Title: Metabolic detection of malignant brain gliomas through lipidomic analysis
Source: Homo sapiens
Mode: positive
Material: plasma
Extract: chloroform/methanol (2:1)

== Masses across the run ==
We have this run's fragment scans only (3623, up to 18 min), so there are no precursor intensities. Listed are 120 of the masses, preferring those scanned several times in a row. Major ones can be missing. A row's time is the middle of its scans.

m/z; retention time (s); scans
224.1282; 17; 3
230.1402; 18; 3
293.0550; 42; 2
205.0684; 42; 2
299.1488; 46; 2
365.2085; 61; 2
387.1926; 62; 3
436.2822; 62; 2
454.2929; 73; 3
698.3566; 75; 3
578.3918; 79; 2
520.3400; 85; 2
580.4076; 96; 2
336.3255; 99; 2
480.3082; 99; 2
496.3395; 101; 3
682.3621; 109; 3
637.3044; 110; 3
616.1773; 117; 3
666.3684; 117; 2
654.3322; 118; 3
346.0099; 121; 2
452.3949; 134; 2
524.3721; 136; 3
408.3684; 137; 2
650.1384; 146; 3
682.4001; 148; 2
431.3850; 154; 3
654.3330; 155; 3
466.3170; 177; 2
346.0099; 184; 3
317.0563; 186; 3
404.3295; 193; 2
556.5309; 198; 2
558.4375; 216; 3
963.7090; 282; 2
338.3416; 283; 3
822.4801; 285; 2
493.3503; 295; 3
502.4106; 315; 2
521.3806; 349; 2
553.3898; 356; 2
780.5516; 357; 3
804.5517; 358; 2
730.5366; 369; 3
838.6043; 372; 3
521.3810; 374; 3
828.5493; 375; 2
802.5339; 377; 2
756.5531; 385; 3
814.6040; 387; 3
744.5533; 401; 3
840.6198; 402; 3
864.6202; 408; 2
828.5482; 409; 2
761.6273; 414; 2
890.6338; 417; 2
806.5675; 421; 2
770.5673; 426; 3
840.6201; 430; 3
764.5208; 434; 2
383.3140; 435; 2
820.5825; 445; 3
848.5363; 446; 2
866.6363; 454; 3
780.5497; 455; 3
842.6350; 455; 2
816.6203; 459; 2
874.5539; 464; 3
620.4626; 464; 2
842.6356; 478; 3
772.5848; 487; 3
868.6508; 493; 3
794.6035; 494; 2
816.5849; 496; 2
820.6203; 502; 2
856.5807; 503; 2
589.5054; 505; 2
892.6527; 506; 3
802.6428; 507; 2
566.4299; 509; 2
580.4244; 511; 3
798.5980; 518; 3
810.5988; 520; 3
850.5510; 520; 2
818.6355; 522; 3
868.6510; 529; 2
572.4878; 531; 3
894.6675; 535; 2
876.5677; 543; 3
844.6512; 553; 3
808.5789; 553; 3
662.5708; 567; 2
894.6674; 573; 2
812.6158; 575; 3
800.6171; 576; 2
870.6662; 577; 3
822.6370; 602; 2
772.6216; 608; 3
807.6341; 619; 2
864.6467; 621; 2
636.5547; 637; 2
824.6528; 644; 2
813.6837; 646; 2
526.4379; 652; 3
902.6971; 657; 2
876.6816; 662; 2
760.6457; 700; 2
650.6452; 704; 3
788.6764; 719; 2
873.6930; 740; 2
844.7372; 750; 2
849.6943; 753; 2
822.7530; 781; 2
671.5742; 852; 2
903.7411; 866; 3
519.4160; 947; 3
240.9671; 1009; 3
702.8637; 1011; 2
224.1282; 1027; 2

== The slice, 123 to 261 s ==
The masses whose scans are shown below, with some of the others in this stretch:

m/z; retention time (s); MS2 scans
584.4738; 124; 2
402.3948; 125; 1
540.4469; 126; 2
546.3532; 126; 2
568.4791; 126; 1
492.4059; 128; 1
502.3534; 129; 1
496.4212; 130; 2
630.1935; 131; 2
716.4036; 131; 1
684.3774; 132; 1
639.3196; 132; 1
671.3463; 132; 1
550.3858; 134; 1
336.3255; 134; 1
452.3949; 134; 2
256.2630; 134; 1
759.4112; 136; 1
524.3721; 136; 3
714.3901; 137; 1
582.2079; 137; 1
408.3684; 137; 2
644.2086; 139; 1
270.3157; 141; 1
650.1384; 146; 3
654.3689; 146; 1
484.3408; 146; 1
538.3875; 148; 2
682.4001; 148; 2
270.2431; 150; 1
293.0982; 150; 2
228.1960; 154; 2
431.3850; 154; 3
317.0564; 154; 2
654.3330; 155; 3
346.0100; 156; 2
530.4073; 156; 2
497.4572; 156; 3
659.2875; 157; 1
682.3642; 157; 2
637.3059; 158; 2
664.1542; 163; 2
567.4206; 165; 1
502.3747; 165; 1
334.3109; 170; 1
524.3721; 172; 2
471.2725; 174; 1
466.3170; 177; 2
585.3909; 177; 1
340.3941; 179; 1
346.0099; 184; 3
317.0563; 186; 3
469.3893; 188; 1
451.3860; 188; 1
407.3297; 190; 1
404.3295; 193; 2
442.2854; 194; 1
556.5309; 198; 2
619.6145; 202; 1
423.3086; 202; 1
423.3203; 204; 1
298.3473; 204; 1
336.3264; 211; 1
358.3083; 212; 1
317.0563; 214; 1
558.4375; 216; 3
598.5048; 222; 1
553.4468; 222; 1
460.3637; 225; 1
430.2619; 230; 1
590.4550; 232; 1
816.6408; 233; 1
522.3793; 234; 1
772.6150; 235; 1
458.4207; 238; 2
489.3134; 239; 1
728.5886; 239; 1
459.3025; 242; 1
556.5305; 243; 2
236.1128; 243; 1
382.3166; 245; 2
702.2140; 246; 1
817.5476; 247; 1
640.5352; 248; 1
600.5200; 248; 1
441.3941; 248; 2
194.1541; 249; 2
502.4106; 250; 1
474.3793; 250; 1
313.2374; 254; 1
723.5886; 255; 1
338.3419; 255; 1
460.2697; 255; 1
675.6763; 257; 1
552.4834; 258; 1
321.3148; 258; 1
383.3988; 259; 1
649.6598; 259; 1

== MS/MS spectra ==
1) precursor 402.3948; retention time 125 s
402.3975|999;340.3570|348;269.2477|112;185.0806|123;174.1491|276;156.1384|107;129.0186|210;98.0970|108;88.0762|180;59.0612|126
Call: Likely formula C24H51NO3 ([M+H]+, ion C24H52NO3+). (p = 0.73). Likely class: Organonitrogen compounds. This scan alone may not settle the call.
Fragment ions:
- m/z 88.0762 C4H10NO+
- m/z 98.0970 C6H12N+
- m/z 156.1384 C9H18NO+
- m/z 174.1491 C9H20NO2+
- m/z 340.3570 C22H46NO+
- m/z 402.3975 C24H52NO3+ (precursor)
Possible structures for C24H51NO3 [M+H]+ (probability):
- 2-[2-(2-hydroxyethoxy)ethyl-octadecylamino]ethanol, CCCCCCCCCCCCCCCCCCN(CCO)CCOCCO 0.50
- not listed 0.50

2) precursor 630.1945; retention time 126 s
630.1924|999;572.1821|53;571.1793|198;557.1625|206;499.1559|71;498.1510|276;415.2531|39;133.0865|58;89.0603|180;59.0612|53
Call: By mass alone: 133.0865 C6H13O3+, 89.0603 C4H9O2+, 59.0612 C2H7N2+. Commonly read as 133.0865 (polyethylene glycol unit), 89.0603 (polyethylene glycol unit), though other structures fit. Formula: undetermined. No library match.

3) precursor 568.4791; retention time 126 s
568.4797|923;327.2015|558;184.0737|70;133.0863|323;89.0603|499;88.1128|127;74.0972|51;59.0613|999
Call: Likely formula C30H62O8 ([M+NH4]+, ion C30H66NO8+). This scan alone may not settle the call. (p = 0.72).
Fragment ions:
- m/z 327.2015 C14H31O8+
- m/z 568.4797 C30H66NO8+ (precursor)
Possible structures for C30H62O8 [M+NH4]+ (probability):
- CCCCCCCCCCCCCCCCOCCOCCOCCOCCOCCOCCOCCO 0.31
- CCCCCCCCC(CCCCCC)COCCOCCOCCOCCOCCOCCOCCO 0.03
- not listed 0.66

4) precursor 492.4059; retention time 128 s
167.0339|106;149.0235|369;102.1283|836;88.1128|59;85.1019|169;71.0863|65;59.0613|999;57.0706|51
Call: Composition C30H54NO4+; not identified further. (p = 0.97).
Fragment ions:
- m/z 57.0706 C4H9+
- m/z 71.0863 C5H11+
- m/z 85.1019 C6H13+
- m/z 149.0235 C8H5O3+
- m/z 167.0339 C8H7O4+

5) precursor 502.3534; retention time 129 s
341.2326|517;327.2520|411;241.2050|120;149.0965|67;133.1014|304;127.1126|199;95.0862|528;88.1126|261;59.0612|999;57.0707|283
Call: By mass alone: 133.1014 C10H13+, 127.1126 C8H15O+, 95.0862 C7H11+, 88.1126 C5H14N+, 59.0612 C2H7N2+, 57.0707 C4H9+. Formula: undetermined. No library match.

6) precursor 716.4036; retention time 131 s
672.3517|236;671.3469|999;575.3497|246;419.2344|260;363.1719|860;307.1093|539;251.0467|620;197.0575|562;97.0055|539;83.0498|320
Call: Losses from the precursor: C2H7N to 671.3469. By mass alone: 83.0498 C5H7O+. Formula: undetermined. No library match.

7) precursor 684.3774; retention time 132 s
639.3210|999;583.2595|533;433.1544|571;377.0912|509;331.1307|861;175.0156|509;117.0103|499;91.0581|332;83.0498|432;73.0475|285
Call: Losses from the precursor: C2H7N to 639.3210. By mass alone: 83.0498 C5H7O+. Formula: undetermined. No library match.

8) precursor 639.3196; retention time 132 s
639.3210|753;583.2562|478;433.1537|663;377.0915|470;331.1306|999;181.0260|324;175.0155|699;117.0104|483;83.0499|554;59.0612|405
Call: By mass alone: 83.0499 C5H7O+, 59.0612 C2H7N2+. Formula: undetermined. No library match.

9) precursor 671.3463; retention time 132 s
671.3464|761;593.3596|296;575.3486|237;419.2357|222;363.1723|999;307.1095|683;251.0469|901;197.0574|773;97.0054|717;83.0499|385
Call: By mass alone: 83.0499 C5H7O+. Formula: undetermined. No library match.

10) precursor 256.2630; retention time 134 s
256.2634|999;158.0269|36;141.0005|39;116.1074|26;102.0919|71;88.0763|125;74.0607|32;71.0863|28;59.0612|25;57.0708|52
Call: [M+H]+ of C16H33NO; probably Palmitamide, CCCCCCCCCCCCCCCC(N)=O or a near isomer. (p = 0.83).
Fragment ions:
- m/z 57.0708 C4H9+
- m/z 71.0863 C5H11+
- m/z 74.0607 C3H8NO+
- m/z 88.0763 C4H10NO+
- m/z 102.0919 C5H12NO+
- m/z 116.1074 C6H14NO+
- m/z 256.2634 C16H34NO+ (precursor)

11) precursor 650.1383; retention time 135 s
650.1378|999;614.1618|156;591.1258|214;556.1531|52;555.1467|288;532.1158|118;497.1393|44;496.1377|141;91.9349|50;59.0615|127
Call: By mass alone: 59.0615 C2H7N2+. Formula: undetermined. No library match.

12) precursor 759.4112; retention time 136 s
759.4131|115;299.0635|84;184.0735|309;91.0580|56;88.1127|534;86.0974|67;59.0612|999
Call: By mass alone: 88.1127 C5H14N+, 86.0974 C5H12N+, 59.0612 C2H7N2+. Formula: undetermined. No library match.

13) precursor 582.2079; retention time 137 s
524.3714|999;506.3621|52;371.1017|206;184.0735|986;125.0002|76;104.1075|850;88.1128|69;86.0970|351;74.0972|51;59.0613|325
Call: By mass alone: 104.1075 C5H14NO+, 88.1128 C5H14N+, 86.0970 C5H12N+, 74.0972 C4H12N+, 59.0613 C2H7N2+. Commonly read as 104.1075 (choline), though other structures fit. Formula: undetermined. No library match.

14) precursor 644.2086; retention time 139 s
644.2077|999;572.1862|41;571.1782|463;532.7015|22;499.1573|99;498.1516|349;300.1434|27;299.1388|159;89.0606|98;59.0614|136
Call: Losses from the precursor: C6H10O4 to 498.1516. By mass alone: 89.0606 C4H9O2+, 59.0614 C2H7N2+. Commonly read as 89.0606 (polyethylene glycol unit), though other structures fit. Formula: undetermined. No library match.

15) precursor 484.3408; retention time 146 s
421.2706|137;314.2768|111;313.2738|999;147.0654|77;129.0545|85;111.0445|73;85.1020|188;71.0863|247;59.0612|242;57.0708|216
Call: Likely formula C23H47O7P ([M+NH4]+, ion C23H51NO7P+). (p = 0.80).
Fragment ions:
- m/z 57.0708 C4H9+
- m/z 71.0863 C5H11+
- m/z 85.1020 C6H13+
- m/z 111.0445 C6H7O2+
- m/z 129.0545 C6H9O3+
- m/z 147.0654 C6H11O4+
- m/z 313.2738 C19H37O3+
Possible structures for C23H47O7P [M+NH4]+ (probability):
- CCCCCCCCCCCCCCCC(=O)OCC(O)COP(=O)(OCC)OCC (in silico) 0.12
- not listed 0.88

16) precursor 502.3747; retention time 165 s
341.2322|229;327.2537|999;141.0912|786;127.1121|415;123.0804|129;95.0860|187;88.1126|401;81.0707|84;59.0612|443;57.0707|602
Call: Composition C27H52NO7+; not identified further. (p = 0.98).
Fragment ions:
- m/z 57.0707 C4H9+
- m/z 81.0707 C6H9+
- m/z 95.0860 C7H11+
- m/z 123.0804 C8H11O+
- m/z 127.1121 C8H15O+
- m/z 141.0912 C8H13O2+
- m/z 327.2537 C19H35O4+
- m/z 341.2322 C19H33O5+

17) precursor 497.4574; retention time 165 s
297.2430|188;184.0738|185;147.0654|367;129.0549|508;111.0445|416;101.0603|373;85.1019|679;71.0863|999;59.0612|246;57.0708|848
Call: Composition C31H61O4+; not identified further. (p = 0.99).
Fragment ions:
- m/z 57.0708 C4H9+
- m/z 71.0863 C5H11+
- m/z 85.1019 C6H13+
- m/z 101.0603 C5H9O2+
- m/z 111.0445 C6H7O2+
- m/z 129.0549 C6H9O3+
- m/z 147.0654 C6H11O4+
- m/z 297.2430 C18H33O3+

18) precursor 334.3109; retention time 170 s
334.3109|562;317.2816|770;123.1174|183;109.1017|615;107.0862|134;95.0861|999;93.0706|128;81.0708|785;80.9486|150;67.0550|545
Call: Composition C22H40NO+; not identified further. (p = 1.00).
Fragment ions:
- m/z 67.0550 C5H7+
- m/z 81.0708 C6H9+
- m/z 93.0706 C7H9+
- m/z 95.0861 C7H11+
- m/z 107.0862 C8H11+
- m/z 109.1017 C8H13+
- m/z 123.1174 C9H15+
- m/z 334.3109 C22H40NO+ (precursor)

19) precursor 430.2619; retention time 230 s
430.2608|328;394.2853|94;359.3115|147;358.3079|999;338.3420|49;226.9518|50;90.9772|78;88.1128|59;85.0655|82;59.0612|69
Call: By mass alone: 88.1128 C5H14N+, 85.0655 C5H9O+, 59.0612 C2H7N2+. Formula: undetermined. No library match.

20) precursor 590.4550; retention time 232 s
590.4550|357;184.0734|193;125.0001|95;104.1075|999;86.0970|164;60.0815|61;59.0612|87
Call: A weak lead: LPC O-24:2, C32H64NO6P, [M+H]+. (p = 0.65).
Fragment ions:
- m/z 60.0815 C3H10N+
- m/z 86.0970 C5H12N+
- m/z 104.1075 C5H14NO+
- m/z 125.0001 C2H6O4P+
- m/z 184.0734 C5H15NO4P+
- m/z 590.4550 C32H65NO6P+ (precursor)

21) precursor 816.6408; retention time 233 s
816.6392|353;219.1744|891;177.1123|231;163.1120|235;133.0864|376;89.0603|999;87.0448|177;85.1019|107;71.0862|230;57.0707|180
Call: Tentatively CCCCCCCCCCCCCCCCCCOCCOCCOCCOCCOCCOCCOCCOCCOCCOCCOCCOCCO or a related isomer (C42H86O13, [M+NH4]+). (p = 0.54). Likely class: Organooxygen compounds.
Fragment ions:
- m/z 57.0707 C4H9+
- m/z 71.0862 C5H11+
- m/z 85.1019 C6H13+
- m/z 87.0448 C4H7O2+
- m/z 89.0603 C4H9O2+
- m/z 133.0864 C6H13O3+
- m/z 163.1120 C11H15O+
- m/z 177.1123 C8H17O4+
- m/z 219.1744 C15H23O+
- m/z 816.6392 C42H90NO13+ (precursor)

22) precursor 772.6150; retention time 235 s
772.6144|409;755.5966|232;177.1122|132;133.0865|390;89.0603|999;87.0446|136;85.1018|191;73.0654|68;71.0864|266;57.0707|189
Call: Tentatively CCCCCCCCCCCCCCCCCCOCCOCCOCCOCCOCCOCCOCCOCCOCCOCCOCCO or a related isomer (C40H82O12, [M+NH4]+). (p = 0.57).
Fragment ions:
- m/z 57.0707 C4H9+
- m/z 71.0864 C5H11+
- m/z 73.0654 C4H9O+
- m/z 85.1018 C6H13+
- m/z 87.0446 C4H7O2+
- m/z 89.0603 C4H9O2+
- m/z 133.0865 C6H13O3+
- m/z 177.1122 C8H17O4+
- m/z 772.6144 C40H86NO12+ (precursor)

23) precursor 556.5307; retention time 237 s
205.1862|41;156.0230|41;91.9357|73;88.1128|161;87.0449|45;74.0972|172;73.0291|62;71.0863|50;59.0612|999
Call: By mass alone: 88.1128 C5H14N+, 74.0972 C4H12N+, 73.0291 C3H5O2+, 71.0863 C5H11+, 59.0612 C2H7N2+. Formula: undetermined. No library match.

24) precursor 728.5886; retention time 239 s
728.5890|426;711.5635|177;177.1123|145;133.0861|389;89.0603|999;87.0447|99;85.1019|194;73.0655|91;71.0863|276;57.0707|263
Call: Tentatively CCCCCCCCCCCCCCCCCCOCCOCCOCCOCCOCCOCCOCCOCCOCCOCCO or a related isomer (C38H78O11, [M+NH4]+). (p = 0.68). Likely class: Organooxygen compounds.
Fragment ions:
- m/z 57.0707 C4H9+
- m/z 71.0863 C5H11+
- m/z 73.0655 C4H9O+
- m/z 85.1019 C6H13+
- m/z 87.0447 C4H7O2+
- m/z 711.5635 C38H79O11+
- m/z 728.5890 C38H82NO11+ (precursor)

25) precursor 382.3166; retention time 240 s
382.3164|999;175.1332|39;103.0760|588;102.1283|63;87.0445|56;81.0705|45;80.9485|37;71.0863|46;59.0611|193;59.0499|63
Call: By mass alone: 103.0760 C5H11O2+, 102.1283 C6H16N+, 87.0445 C4H7O2+, 81.0705 C6H9+, 71.0863 C5H11+, 59.0611 C2H7N2+, 59.0499 C3H7O+. Formula: undetermined. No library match.

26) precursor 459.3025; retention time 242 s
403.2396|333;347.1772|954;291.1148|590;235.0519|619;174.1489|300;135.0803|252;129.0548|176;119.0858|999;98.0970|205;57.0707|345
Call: Best ion formula, uncertain: C28H44O3P+. (p = 0.53).
Fragment ions:
- m/z 57.0707 C4H9+
- m/z 119.0858 C9H11+
- m/z 235.0519 C12H12O3P+
- m/z 291.1148 C16H20O3P+
- m/z 347.1772 C20H28O3P+
- m/z 403.2396 C24H36O3P+
Possible structures for C28H43O3P [M+H]+ (probability):
- bis(2,4-ditert-butylphenyl) hydrogen phosphite, CC(C)(C)c1ccc(OP(O)Oc2ccc(C(C)(C)C)cc2C(C)(C)C)c(C(C)(C)C)c1 0.33
- not listed 0.67

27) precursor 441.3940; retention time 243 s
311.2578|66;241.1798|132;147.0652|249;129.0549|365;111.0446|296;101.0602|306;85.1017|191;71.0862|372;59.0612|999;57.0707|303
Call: Likely formula C27H52O4 ([M+H]+, ion C27H53O4+). (p = 0.90).
Fragment ions:
- m/z 57.0707 C4H9+
- m/z 71.0862 C5H11+
- m/z 85.1017 C6H13+
- m/z 101.0602 C5H9O2+
- m/z 111.0446 C6H7O2+
- m/z 129.0549 C6H9O3+
- m/z 147.0652 C6H11O4+
- m/z 241.1798 C14H25O3+
- m/z 311.2578 C19H35O3+
Possible structures for C27H52O4 [M+H]+ (probability):
- CCCCCCCCCCCCCOC(=O)CCCCC(=O)OCCCCCCCC (in silico) 0.14
- not listed 0.86

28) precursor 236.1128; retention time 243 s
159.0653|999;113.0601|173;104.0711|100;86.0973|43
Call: [M+NH4]+ of C9H14O6; probably triacetin, CC(=O)OCC(COC(C)=O)OC(C)=O or a near isomer. (p = 0.84).
Fragment ions:
- m/z 113.0601 C6H9O2+
- m/z 159.0653 C7H11O4+
Possible structures for C9H14O6 [M+NH4]+ (probability):
- triacetin, CC(=O)OCC(COC(C)=O)OC(C)=O 0.42
- 1,1-diacetyloxypropan-2-yl acetate, CC(=O)OC(C)C(OC(C)=O)OC(C)=O 0.04
- not listed 0.54

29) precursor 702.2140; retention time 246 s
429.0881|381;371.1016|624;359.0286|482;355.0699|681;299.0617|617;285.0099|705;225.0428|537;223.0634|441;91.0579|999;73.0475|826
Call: Likely siloxane background ion. (p = 0.95)

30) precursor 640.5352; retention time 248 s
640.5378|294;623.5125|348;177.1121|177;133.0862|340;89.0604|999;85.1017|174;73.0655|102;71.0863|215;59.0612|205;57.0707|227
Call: Tentatively CCCCCCCCCCCCCCCCCCOCCOCCOCCOCCOCCOCCOCCOCCO or a related isomer (C34H70O9, [M+NH4]+). (p = 0.61).
Fragment ions:
- m/z 57.0707 C4H9+
- m/z 71.0863 C5H11+
- m/z 73.0655 C4H9O+
- m/z 85.1017 C6H13+
- m/z 623.5125 C34H71O9+
- m/z 640.5378 C34H74NO9+ (precursor)

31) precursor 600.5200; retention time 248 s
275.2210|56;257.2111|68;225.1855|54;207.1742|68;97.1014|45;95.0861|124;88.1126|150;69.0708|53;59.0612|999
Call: By mass alone: 95.0861 C7H11+, 88.1126 C5H14N+, 69.0708 C5H9+, 59.0612 C2H7N2+. Formula: undetermined. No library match.

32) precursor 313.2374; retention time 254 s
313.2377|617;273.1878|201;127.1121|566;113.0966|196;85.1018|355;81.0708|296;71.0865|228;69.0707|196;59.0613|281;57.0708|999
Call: Best ion formula, uncertain: C18H33O4+. (p = 0.90).
Fragment ions:
- m/z 57.0708 C4H9+
- m/z 69.0707 C5H9+
- m/z 71.0865 C5H11+
- m/z 81.0708 C6H9+
- m/z 85.1018 C6H13+
- m/z 113.0966 C7H13O+
- m/z 127.1121 C8H15O+
- m/z 313.2377 C18H33O4+ (precursor)

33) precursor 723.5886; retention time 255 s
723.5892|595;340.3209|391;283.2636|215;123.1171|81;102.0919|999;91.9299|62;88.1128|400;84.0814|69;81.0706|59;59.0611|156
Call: By mass alone: 123.1171 C9H15+, 102.0919 C5H12NO+, 88.1128 C5H14N+, 84.0814 C5H10N+, 81.0706 C6H9+, 59.0611 C2H7N2+. Formula candidates: C42H79N2O7+, score 0.30. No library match.

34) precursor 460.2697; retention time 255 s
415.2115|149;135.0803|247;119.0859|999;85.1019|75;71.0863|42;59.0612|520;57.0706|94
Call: By mass alone: 119.0859 C9H11+, 85.1019 C6H13+, 59.0612 C2H7N2+, 57.0706 C4H9+. Formula: undetermined. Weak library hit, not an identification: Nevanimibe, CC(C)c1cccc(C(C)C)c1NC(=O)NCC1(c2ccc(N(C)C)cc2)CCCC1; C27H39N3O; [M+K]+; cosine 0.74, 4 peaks.

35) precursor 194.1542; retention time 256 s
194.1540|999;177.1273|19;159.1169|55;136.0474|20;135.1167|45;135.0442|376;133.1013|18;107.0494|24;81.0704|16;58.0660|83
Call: Likely formula C12H19NO ([M+H]+, ion C12H20NO+).

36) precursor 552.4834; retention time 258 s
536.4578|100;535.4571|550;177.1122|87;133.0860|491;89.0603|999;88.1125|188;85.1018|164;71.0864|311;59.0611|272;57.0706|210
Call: Tentatively CCCCCCCCCCCCCCCCCCOCCOCCOCCOCCOCCOCCO or a related isomer (C30H62O7, [M+NH4]+). (p = 0.62).
Fragment ions:
- m/z 57.0706 C4H9+
- m/z 71.0864 C5H11+
- m/z 85.1018 C6H13+
- m/z 535.4571 C30H63O7+

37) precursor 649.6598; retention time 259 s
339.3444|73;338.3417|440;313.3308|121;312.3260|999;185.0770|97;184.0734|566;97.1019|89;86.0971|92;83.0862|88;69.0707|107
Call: By mass alone: 97.1019 C7H13+, 86.0971 C5H12N+, 83.0862 C6H11+, 69.0707 C5H9+. Formula: undetermined. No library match.

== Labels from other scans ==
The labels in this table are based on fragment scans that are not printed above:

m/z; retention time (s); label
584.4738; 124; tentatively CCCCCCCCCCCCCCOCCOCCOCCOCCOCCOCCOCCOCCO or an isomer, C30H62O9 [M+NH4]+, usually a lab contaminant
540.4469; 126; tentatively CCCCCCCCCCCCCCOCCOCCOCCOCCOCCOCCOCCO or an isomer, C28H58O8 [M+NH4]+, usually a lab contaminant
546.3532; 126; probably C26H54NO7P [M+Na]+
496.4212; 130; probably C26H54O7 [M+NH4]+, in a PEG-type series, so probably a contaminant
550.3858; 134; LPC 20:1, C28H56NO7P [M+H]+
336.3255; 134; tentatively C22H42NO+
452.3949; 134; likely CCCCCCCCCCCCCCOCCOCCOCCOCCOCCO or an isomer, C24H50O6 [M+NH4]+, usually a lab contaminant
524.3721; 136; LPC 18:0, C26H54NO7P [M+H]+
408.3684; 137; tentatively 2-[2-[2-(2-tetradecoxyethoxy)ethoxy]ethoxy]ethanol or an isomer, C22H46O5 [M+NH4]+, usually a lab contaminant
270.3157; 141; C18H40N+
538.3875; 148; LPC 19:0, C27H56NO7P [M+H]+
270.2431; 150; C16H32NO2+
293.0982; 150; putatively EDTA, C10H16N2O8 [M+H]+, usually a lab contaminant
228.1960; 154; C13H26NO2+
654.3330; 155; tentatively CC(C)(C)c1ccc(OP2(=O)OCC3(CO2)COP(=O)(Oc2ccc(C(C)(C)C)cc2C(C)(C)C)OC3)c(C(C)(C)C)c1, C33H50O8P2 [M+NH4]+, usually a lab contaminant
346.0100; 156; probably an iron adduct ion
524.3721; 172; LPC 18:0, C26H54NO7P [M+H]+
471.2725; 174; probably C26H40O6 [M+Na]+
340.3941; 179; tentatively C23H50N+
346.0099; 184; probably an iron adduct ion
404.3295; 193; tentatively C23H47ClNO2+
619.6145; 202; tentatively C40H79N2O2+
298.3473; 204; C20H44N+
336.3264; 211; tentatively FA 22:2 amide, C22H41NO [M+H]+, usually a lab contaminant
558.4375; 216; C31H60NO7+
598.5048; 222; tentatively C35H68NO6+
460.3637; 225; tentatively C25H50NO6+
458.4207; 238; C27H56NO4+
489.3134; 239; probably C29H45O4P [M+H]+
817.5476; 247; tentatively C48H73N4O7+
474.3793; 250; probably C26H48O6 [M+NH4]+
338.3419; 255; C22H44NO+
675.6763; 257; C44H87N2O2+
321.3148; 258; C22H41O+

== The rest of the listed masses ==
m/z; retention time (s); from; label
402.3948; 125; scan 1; probably C24H51NO3 [M+H]+
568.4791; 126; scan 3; probably C30H62O8 [M+NH4]+
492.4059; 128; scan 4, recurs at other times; C30H54NO4+ (perhaps background, or a peak's tail)
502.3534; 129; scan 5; unknown
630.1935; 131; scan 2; unknown
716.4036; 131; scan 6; unknown
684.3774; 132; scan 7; unknown
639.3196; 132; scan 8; unknown
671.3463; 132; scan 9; unknown
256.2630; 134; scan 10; likely Palmitamide or an isomer, C16H33NO [M+H]+, usually a lab contaminant
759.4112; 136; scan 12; unknown
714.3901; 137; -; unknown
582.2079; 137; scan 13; unknown
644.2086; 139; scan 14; unknown
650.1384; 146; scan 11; unknown
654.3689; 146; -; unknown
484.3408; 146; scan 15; probably C23H47O7P [M+NH4]+
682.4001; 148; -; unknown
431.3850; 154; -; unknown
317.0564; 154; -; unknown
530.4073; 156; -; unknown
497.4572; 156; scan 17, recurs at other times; C31H61O4+ (perhaps background, or a peak's tail)
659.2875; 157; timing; probably [M+Na]+ of the molecule that gives 654.3330 (C33H50O8P2), usually a lab contaminant
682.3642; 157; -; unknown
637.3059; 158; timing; probably [M+H]+ of the molecule that gives 654.3330 (C33H50O8P2), usually a lab contaminant
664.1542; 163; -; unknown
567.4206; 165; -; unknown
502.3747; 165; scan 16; C27H52NO7+
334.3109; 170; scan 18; C22H40NO+
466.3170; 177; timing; probably [M+NH4]+ of the molecule that gives 471.2725 (C26H40O6)
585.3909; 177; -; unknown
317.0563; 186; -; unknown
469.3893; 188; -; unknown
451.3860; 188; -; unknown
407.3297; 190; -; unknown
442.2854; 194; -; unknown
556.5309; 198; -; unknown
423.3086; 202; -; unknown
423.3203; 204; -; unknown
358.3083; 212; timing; probably [M+Na]+ of the molecule that gives 336.3264 (tentatively FA 22:2 amide), usually a lab contaminant
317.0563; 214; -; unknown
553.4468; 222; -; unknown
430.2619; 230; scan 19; unknown
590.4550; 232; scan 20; tentatively LPC O-24:2, C32H64NO6P [M+H]+
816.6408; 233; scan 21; tentatively CCCCCCCCCCCCCCCCCCOCCOCCOCCOCCOCCOCCOCCOCCOCCOCCOCCOCCO or an isomer, C42H86O13 [M+NH4]+, usually a lab contaminant
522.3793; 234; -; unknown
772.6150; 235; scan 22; tentatively CCCCCCCCCCCCCCCCCCOCCOCCOCCOCCOCCOCCOCCOCCOCCOCCOCCO or an isomer, C40H82O12 [M+NH4]+, usually a lab contaminant
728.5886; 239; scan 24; tentatively CCCCCCCCCCCCCCCCCCOCCOCCOCCOCCOCCOCCOCCOCCOCCOCCO or an isomer, C38H78O11 [M+NH4]+, usually a lab contaminant
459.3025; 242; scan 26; tentatively C28H44O3P+
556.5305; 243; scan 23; unknown
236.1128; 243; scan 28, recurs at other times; likely triacetin or an isomer, C9H14O6 [M+NH4]+ (perhaps background, or a peak's tail)
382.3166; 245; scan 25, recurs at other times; unknown (perhaps background, or a peak's tail)
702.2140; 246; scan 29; probably a siloxane background ion
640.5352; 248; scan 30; tentatively CCCCCCCCCCCCCCCCCCOCCOCCOCCOCCOCCOCCOCCOCCO or an isomer, C34H70O9 [M+NH4]+, usually a lab contaminant
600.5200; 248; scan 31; unknown
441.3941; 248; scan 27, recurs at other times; probably C27H52O4 [M+H]+ (perhaps background, or a peak's tail)
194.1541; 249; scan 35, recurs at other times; probably C12H19NO [M+H]+ (perhaps background, or a peak's tail)
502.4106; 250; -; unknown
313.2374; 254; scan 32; tentatively C18H33O4+
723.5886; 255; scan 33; unknown
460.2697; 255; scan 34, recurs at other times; unknown (perhaps background, or a peak's tail)
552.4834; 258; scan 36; tentatively CCCCCCCCCCCCCCCCCCOCCOCCOCCOCCOCCOCCO or an isomer, C30H62O7 [M+NH4]+, usually a lab contaminant
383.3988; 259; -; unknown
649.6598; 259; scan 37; unknown

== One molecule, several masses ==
- At 155 s, 3 masses probably come from one molecule, tentatively CC(C)(C)c1ccc(OP2(=O)OCC3(CO2)COP(=O)(Oc2ccc(C(C)(C)C)cc2C(C)(C)C)OC3)c(C(C)(C)C)c1 (C33H50O8P2), usually a lab contaminant: 654.3330 [M+NH4]+, 637.3059 [M+H]+ and 659.2875 [M+Na]+.
- At 174 s, 2 masses probably come from one molecule, C26H40O6: 471.2725 [M+Na]+ and 466.3170 [M+NH4]+.
- At 211 s, 2 masses probably come from one molecule, tentatively FA 22:2 amide (C22H41NO), usually a lab contaminant: 336.3264 [M+H]+ and 358.3083 [M+Na]+.